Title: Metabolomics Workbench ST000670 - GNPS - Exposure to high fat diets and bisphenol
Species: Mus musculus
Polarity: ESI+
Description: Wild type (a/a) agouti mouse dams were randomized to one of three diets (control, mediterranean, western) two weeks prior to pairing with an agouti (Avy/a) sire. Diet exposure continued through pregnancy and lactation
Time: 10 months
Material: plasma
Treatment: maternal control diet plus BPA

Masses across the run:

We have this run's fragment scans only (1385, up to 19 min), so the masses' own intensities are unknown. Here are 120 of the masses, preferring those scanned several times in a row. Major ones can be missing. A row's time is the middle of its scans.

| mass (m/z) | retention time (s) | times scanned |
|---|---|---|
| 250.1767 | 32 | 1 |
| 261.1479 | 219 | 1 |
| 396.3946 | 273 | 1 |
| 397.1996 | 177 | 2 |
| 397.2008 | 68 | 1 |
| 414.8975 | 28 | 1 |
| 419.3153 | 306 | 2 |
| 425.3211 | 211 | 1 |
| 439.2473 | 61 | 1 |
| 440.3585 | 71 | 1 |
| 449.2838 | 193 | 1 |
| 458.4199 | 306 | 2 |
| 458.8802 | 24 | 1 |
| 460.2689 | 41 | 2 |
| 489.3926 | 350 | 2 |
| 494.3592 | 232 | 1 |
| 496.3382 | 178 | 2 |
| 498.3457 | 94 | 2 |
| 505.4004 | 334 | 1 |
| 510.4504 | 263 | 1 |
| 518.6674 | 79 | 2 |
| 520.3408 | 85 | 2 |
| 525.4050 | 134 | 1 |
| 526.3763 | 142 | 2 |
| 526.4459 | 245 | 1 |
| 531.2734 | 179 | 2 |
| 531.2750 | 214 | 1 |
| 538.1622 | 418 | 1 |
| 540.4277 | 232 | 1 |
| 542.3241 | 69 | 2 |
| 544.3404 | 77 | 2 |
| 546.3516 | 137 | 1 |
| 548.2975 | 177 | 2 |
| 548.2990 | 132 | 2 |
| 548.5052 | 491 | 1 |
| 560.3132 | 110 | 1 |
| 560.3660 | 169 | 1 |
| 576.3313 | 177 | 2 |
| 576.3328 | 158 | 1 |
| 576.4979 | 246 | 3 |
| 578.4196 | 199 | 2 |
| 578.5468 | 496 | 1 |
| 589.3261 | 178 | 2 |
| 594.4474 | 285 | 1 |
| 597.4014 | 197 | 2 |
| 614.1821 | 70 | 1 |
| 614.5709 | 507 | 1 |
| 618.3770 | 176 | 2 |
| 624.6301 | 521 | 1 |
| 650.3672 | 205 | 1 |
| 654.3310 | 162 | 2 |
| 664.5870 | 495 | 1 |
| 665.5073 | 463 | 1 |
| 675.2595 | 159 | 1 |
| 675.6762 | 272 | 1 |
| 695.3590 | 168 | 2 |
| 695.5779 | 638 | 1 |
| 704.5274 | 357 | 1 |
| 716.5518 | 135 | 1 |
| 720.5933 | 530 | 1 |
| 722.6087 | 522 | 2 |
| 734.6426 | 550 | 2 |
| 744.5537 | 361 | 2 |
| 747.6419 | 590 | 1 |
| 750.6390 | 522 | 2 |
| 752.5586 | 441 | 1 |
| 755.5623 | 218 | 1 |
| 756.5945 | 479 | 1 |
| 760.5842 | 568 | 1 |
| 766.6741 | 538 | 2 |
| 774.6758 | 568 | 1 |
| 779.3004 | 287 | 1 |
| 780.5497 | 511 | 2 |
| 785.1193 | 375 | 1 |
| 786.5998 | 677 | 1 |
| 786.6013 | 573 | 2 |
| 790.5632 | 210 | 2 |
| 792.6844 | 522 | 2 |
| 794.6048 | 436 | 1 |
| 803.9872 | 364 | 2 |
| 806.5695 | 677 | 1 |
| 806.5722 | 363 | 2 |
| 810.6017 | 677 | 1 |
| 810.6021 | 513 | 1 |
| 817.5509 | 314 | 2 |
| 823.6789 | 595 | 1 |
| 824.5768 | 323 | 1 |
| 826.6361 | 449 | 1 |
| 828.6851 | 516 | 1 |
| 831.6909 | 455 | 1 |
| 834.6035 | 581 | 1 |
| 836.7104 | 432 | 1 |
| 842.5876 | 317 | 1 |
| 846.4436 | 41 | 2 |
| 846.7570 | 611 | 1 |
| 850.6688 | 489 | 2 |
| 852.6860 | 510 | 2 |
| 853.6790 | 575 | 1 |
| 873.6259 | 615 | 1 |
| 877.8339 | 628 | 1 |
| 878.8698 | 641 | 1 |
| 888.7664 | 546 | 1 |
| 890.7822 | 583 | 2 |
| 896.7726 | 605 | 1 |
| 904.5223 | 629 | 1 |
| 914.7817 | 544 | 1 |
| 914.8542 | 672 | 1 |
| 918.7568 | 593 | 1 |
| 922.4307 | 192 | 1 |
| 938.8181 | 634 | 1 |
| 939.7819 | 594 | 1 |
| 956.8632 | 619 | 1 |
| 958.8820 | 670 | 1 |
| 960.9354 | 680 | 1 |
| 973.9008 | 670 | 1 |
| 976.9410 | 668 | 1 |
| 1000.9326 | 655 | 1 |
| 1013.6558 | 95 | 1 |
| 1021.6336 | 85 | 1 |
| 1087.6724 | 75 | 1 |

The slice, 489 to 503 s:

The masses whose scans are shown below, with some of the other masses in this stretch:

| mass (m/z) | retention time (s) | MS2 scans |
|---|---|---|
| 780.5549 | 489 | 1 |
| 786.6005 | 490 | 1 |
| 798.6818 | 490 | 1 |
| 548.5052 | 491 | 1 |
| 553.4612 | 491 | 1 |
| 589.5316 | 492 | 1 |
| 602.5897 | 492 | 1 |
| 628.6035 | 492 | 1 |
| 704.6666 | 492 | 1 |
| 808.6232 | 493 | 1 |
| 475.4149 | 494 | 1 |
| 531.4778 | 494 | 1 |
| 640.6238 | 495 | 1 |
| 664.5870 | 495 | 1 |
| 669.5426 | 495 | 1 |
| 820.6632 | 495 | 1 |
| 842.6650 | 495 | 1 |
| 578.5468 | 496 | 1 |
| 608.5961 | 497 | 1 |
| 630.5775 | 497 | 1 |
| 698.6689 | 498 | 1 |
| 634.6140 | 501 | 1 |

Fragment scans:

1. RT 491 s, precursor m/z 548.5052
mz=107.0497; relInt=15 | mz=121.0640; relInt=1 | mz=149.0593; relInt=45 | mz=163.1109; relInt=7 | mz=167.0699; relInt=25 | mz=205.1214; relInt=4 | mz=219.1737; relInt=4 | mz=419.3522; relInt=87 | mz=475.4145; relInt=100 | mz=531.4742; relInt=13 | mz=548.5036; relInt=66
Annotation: [M+NH4]+ of C35H62O3; probably Irganox 1076, CCCCCCCCCCCCCCCCCCOC(=O)CCc1cc(C(C)(C)C)c(O)c(C(C)(C)C)c1 or a near isomer. Estimated probability 0.77. Likely class: Fatty Acyls.
Fragment ions: 107.0497: C7H7O+; 149.0593: C9H9O2+; 163.1109: C11H15O+; 167.0699: C9H11O3+; 419.3522: C27H47O3+; 475.4145: C31H55O3+ loss of C4H11N; 531.4742: C35H63O3+ loss of NH3; 548.5036: C35H66NO3+ precursor

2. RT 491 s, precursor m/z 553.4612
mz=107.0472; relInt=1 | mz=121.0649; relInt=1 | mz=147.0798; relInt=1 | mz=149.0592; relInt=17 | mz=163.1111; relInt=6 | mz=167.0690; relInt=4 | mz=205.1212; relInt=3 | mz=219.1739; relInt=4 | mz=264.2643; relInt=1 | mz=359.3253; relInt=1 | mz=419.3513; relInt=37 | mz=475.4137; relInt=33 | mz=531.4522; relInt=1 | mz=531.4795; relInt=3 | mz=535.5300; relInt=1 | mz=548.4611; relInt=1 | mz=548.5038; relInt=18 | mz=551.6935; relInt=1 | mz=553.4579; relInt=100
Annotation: Comes out with scan 1, and together they fit one molecule, C35H62O3, as [M+NH4]+ there and [M+Na]+ here. [M+Na]+ of C35H62O3; probably Irganox 1076, CCCCCCCCCCCCCCCCCCOC(=O)CCc1cc(C(C)(C)C)c(O)c(C(C)(C)C)c1 or a near isomer. Estimated probability 0.72. Likely class: Fatty Acyls. Another ion of the same compound would help confirm this.
Fragment ions: 149.0592: C9H9O2+; 163.1111: C11H15O+; 219.1739: C15H23O+; 553.4579: C35H62NaO3+ precursor

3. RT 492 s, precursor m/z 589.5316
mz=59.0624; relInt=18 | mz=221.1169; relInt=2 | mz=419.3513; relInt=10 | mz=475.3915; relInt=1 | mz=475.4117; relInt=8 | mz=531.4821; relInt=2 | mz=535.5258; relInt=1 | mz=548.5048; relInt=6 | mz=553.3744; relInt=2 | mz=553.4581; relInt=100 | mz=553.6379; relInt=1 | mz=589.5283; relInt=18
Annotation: The ion is C37H69N2O3+. Another ion of the same compound would help confirm this. Some main peaks are unassigned, so the spectrum may be mixed.

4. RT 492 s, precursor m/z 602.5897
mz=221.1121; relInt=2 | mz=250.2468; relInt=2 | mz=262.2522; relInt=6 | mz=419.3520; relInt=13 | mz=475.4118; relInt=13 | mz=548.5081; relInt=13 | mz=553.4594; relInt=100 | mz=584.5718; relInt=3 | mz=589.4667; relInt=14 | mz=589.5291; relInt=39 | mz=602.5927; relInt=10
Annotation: Best ion formula, uncertain: C40H76NO2+. This scan alone may not settle the call. Some main peaks are unassigned, so the spectrum may be mixed.

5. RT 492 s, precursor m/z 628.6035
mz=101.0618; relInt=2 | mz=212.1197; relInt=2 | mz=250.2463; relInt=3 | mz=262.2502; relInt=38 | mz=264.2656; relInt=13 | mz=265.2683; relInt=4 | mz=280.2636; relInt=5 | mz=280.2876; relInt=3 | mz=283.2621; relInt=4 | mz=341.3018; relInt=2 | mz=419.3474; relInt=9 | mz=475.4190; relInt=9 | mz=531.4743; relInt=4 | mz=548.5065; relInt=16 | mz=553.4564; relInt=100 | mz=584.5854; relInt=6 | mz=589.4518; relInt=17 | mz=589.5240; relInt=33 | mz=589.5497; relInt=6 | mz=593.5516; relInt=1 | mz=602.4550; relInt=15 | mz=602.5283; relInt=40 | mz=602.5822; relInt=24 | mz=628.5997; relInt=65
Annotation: Best ion formula, uncertain: C42H78NO2+. Another ion of the same compound would help confirm this. Some main peaks are unassigned, so the spectrum may be mixed.

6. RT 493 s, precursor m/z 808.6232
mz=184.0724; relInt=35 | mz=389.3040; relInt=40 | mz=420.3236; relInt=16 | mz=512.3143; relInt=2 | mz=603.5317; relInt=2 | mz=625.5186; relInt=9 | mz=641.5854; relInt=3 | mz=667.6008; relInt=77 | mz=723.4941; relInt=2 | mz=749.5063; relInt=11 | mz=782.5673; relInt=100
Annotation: The ion is C47H87NO7P+. Estimated probability 0.99. Likely class: Glycerophospholipids.
Fragment ions: 184.0724: C5H15NO4P+; 389.3040: C25H41O3+; 667.6008: C45H79O3+

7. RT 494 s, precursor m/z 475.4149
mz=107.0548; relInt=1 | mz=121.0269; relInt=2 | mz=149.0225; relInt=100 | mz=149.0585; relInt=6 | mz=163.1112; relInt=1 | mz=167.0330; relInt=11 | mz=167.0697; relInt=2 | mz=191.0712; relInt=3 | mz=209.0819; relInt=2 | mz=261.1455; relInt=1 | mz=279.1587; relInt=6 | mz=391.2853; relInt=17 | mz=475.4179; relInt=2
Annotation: Ion C31H55O3+, likely [M+H]+ of C31H54O3; structure open.

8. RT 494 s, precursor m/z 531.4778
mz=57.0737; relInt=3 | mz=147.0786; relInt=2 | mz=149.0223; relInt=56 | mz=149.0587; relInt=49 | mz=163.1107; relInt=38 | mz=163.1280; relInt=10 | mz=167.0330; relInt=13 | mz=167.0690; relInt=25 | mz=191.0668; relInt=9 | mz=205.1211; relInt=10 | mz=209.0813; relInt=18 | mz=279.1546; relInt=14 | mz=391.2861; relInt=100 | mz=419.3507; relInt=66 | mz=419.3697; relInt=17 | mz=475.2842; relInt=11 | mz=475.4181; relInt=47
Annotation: Comes out with scan 1, and together they fit one molecule, C35H62O3, as [M+NH4]+ there and [M+H]+ here. That would make the ion C35H63O3+.

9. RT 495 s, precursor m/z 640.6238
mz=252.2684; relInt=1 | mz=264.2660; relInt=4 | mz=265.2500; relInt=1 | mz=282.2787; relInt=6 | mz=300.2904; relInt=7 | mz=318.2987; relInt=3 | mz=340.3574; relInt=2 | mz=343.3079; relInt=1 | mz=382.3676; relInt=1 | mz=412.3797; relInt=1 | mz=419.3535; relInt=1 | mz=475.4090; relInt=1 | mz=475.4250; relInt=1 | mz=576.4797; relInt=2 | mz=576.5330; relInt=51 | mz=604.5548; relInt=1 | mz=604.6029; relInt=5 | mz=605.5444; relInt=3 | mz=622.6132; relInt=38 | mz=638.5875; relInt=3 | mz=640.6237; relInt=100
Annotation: Ion C40H82NO4+, likely [M+H]+ of C40H81NO4; structure open. Estimated probability 0.94. Likely class: Sphingolipids.
Fragment ions: 282.2787: C18H36NO+; 300.2904: C18H38NO2+; 318.2987: C18H40NO3+; 604.6029: C40H78NO2+ loss of 2 H2O; 622.6132: C40H80NO3+ loss of H2O; 640.6237: C40H82NO4+ precursor

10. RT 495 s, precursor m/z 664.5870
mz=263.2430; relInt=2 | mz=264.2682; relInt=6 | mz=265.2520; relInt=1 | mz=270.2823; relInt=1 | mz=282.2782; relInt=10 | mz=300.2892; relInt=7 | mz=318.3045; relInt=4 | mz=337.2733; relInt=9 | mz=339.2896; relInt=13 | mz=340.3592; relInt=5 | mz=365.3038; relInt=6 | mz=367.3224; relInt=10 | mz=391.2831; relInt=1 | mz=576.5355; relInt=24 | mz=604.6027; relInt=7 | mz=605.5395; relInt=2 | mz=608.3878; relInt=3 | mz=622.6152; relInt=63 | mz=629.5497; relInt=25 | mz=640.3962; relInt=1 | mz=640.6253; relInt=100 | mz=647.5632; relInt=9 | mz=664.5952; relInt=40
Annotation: The ion is C41H78NO5+. Some main peaks are unassigned, so the spectrum may be mixed.

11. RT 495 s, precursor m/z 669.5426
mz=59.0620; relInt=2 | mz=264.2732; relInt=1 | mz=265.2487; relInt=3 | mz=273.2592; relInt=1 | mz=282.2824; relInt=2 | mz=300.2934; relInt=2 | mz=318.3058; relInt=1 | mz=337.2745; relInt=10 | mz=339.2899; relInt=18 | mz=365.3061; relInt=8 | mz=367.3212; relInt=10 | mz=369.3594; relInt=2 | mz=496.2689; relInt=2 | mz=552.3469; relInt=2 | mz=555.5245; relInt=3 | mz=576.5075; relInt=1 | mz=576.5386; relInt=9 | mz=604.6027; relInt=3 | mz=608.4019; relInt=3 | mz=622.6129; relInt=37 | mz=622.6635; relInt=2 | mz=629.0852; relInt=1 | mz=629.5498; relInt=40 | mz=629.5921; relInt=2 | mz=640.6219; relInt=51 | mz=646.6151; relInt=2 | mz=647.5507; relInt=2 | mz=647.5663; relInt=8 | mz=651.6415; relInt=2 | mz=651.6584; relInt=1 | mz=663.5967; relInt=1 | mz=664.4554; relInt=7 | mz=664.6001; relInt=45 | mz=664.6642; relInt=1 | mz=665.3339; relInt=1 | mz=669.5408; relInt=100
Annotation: Best ion formula, uncertain: C41H74NaO5+.

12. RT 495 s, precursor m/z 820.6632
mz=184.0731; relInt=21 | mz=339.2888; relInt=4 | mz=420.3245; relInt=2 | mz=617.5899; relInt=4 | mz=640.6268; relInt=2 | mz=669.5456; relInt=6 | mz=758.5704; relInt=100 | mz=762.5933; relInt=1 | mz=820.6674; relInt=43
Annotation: The ion is C47H91NNaO8+. Another ion of the same compound would help confirm this. Some main peaks are unassigned, so the spectrum may be mixed.

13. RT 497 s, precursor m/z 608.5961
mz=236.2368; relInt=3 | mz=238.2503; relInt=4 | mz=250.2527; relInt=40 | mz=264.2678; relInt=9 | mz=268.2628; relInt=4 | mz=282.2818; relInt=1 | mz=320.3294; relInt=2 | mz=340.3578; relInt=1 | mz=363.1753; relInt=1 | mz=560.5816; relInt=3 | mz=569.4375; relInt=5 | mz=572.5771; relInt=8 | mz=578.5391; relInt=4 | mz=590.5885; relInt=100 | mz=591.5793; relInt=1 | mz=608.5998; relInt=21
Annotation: The ion is C39H78NO3+. Estimated probability 1.00. Likely class: Sphingolipids.
Fragment ions: 250.2527: C17H32N+; 264.2678: C18H34N+; 268.2628: C17H34NO+; 572.5771: C39H74NO+ loss of 2 H2O; 590.5885: C39H76NO2+ loss of H2O; 608.5998: C39H78NO3+ precursor

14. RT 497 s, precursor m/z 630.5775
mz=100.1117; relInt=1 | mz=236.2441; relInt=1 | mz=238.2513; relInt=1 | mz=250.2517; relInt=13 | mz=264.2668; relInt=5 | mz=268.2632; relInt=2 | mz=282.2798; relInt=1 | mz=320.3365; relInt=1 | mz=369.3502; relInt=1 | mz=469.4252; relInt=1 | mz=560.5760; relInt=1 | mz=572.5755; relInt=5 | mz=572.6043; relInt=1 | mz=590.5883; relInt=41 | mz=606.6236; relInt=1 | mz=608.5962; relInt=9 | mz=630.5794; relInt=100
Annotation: Ion C39H77NNaO3+, likely [M+Na]+ of C39H77NO3; structure open. Estimated probability 0.96. Likely class: Sphingolipids.
Fragment ions: 268.2632: C17H34NO+; 630.5794: C39H77NNaO3+ precursor

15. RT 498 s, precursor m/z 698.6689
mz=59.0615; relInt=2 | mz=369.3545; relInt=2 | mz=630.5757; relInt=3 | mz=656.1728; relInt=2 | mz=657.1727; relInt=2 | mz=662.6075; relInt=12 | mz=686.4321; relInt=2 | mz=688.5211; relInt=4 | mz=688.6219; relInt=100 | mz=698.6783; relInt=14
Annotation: Reads as inorganic or metal-containing ion. Estimated probability 0.80.

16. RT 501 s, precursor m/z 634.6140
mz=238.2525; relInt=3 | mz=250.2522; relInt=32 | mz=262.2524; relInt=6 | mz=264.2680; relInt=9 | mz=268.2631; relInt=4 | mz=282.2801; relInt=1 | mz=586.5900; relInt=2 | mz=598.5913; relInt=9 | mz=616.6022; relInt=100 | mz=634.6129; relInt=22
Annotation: Ion C41H80NO3+, likely [M+H]+ of C41H79NO3; structure open. Estimated probability 0.97.
Fragment ions: 250.2522: C17H32N+; 262.2524: C18H32N+; 264.2680: C18H34N+; 268.2631: C17H34NO+; 598.5913: C41H76NO+ loss of 2 H2O; 616.6022: C41H78NO2+ loss of H2O; 634.6129: C41H80NO3+ precursor

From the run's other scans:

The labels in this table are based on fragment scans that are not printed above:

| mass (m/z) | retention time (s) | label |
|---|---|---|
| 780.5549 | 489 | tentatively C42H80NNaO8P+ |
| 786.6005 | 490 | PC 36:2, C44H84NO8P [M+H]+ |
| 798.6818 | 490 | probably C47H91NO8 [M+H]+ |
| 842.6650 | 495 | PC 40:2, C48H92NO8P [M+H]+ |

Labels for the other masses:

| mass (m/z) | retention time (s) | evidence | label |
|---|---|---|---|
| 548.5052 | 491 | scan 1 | likely Irganox 1076 or an isomer, C35H62O3 [M+NH4]+, usually a lab contaminant |
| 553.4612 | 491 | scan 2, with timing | probably [M+Na]+ of the molecule that gives 548.5052 (likely Irganox 1076 or an isomer), usually a lab contaminant |
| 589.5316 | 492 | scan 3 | probably C37H69N2O3+ (the spectrum may be mixed) |
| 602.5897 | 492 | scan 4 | tentatively C40H76NO2+ (the spectrum may be mixed) |
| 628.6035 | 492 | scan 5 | tentatively C42H78NO2+ (the spectrum may be mixed) |
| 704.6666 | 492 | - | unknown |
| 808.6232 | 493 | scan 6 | C47H87NO7P+ |
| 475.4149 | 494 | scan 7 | probably C31H54O3 [M+H]+ |
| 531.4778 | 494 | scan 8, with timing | probably [M+H]+ of the molecule that gives 548.5052 (likely Irganox 1076 or an isomer), usually a lab contaminant |
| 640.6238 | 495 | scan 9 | probably C40H81NO4 [M+H]+ |
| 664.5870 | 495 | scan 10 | probably C41H78NO5+ (the spectrum may be mixed) |
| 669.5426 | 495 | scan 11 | tentatively C41H74NaO5+ |
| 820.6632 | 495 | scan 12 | probably C47H91NNaO8+ (the spectrum may be mixed) |
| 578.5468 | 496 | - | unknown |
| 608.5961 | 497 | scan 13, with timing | probably [M+H]+ of the molecule that gives 630.5775 (C39H77NO3) |
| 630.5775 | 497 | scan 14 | probably C39H77NO3 [M+Na]+ |
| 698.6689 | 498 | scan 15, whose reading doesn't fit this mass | unknown |
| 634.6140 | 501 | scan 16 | probably C41H79NO3 [M+H]+ |

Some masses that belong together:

- At 491 s, 3 masses probably come from one molecule, likely Irganox 1076 or an isomer (C35H62O3), usually a lab contaminant: 548.5052 [M+NH4]+, 531.4778 [M+H]+ and 553.4612 [M+Na]+.
- At 497 s, 2 masses probably come from one molecule, C39H77NO3: 630.5775 [M+Na]+ and 608.5961 [M+H]+.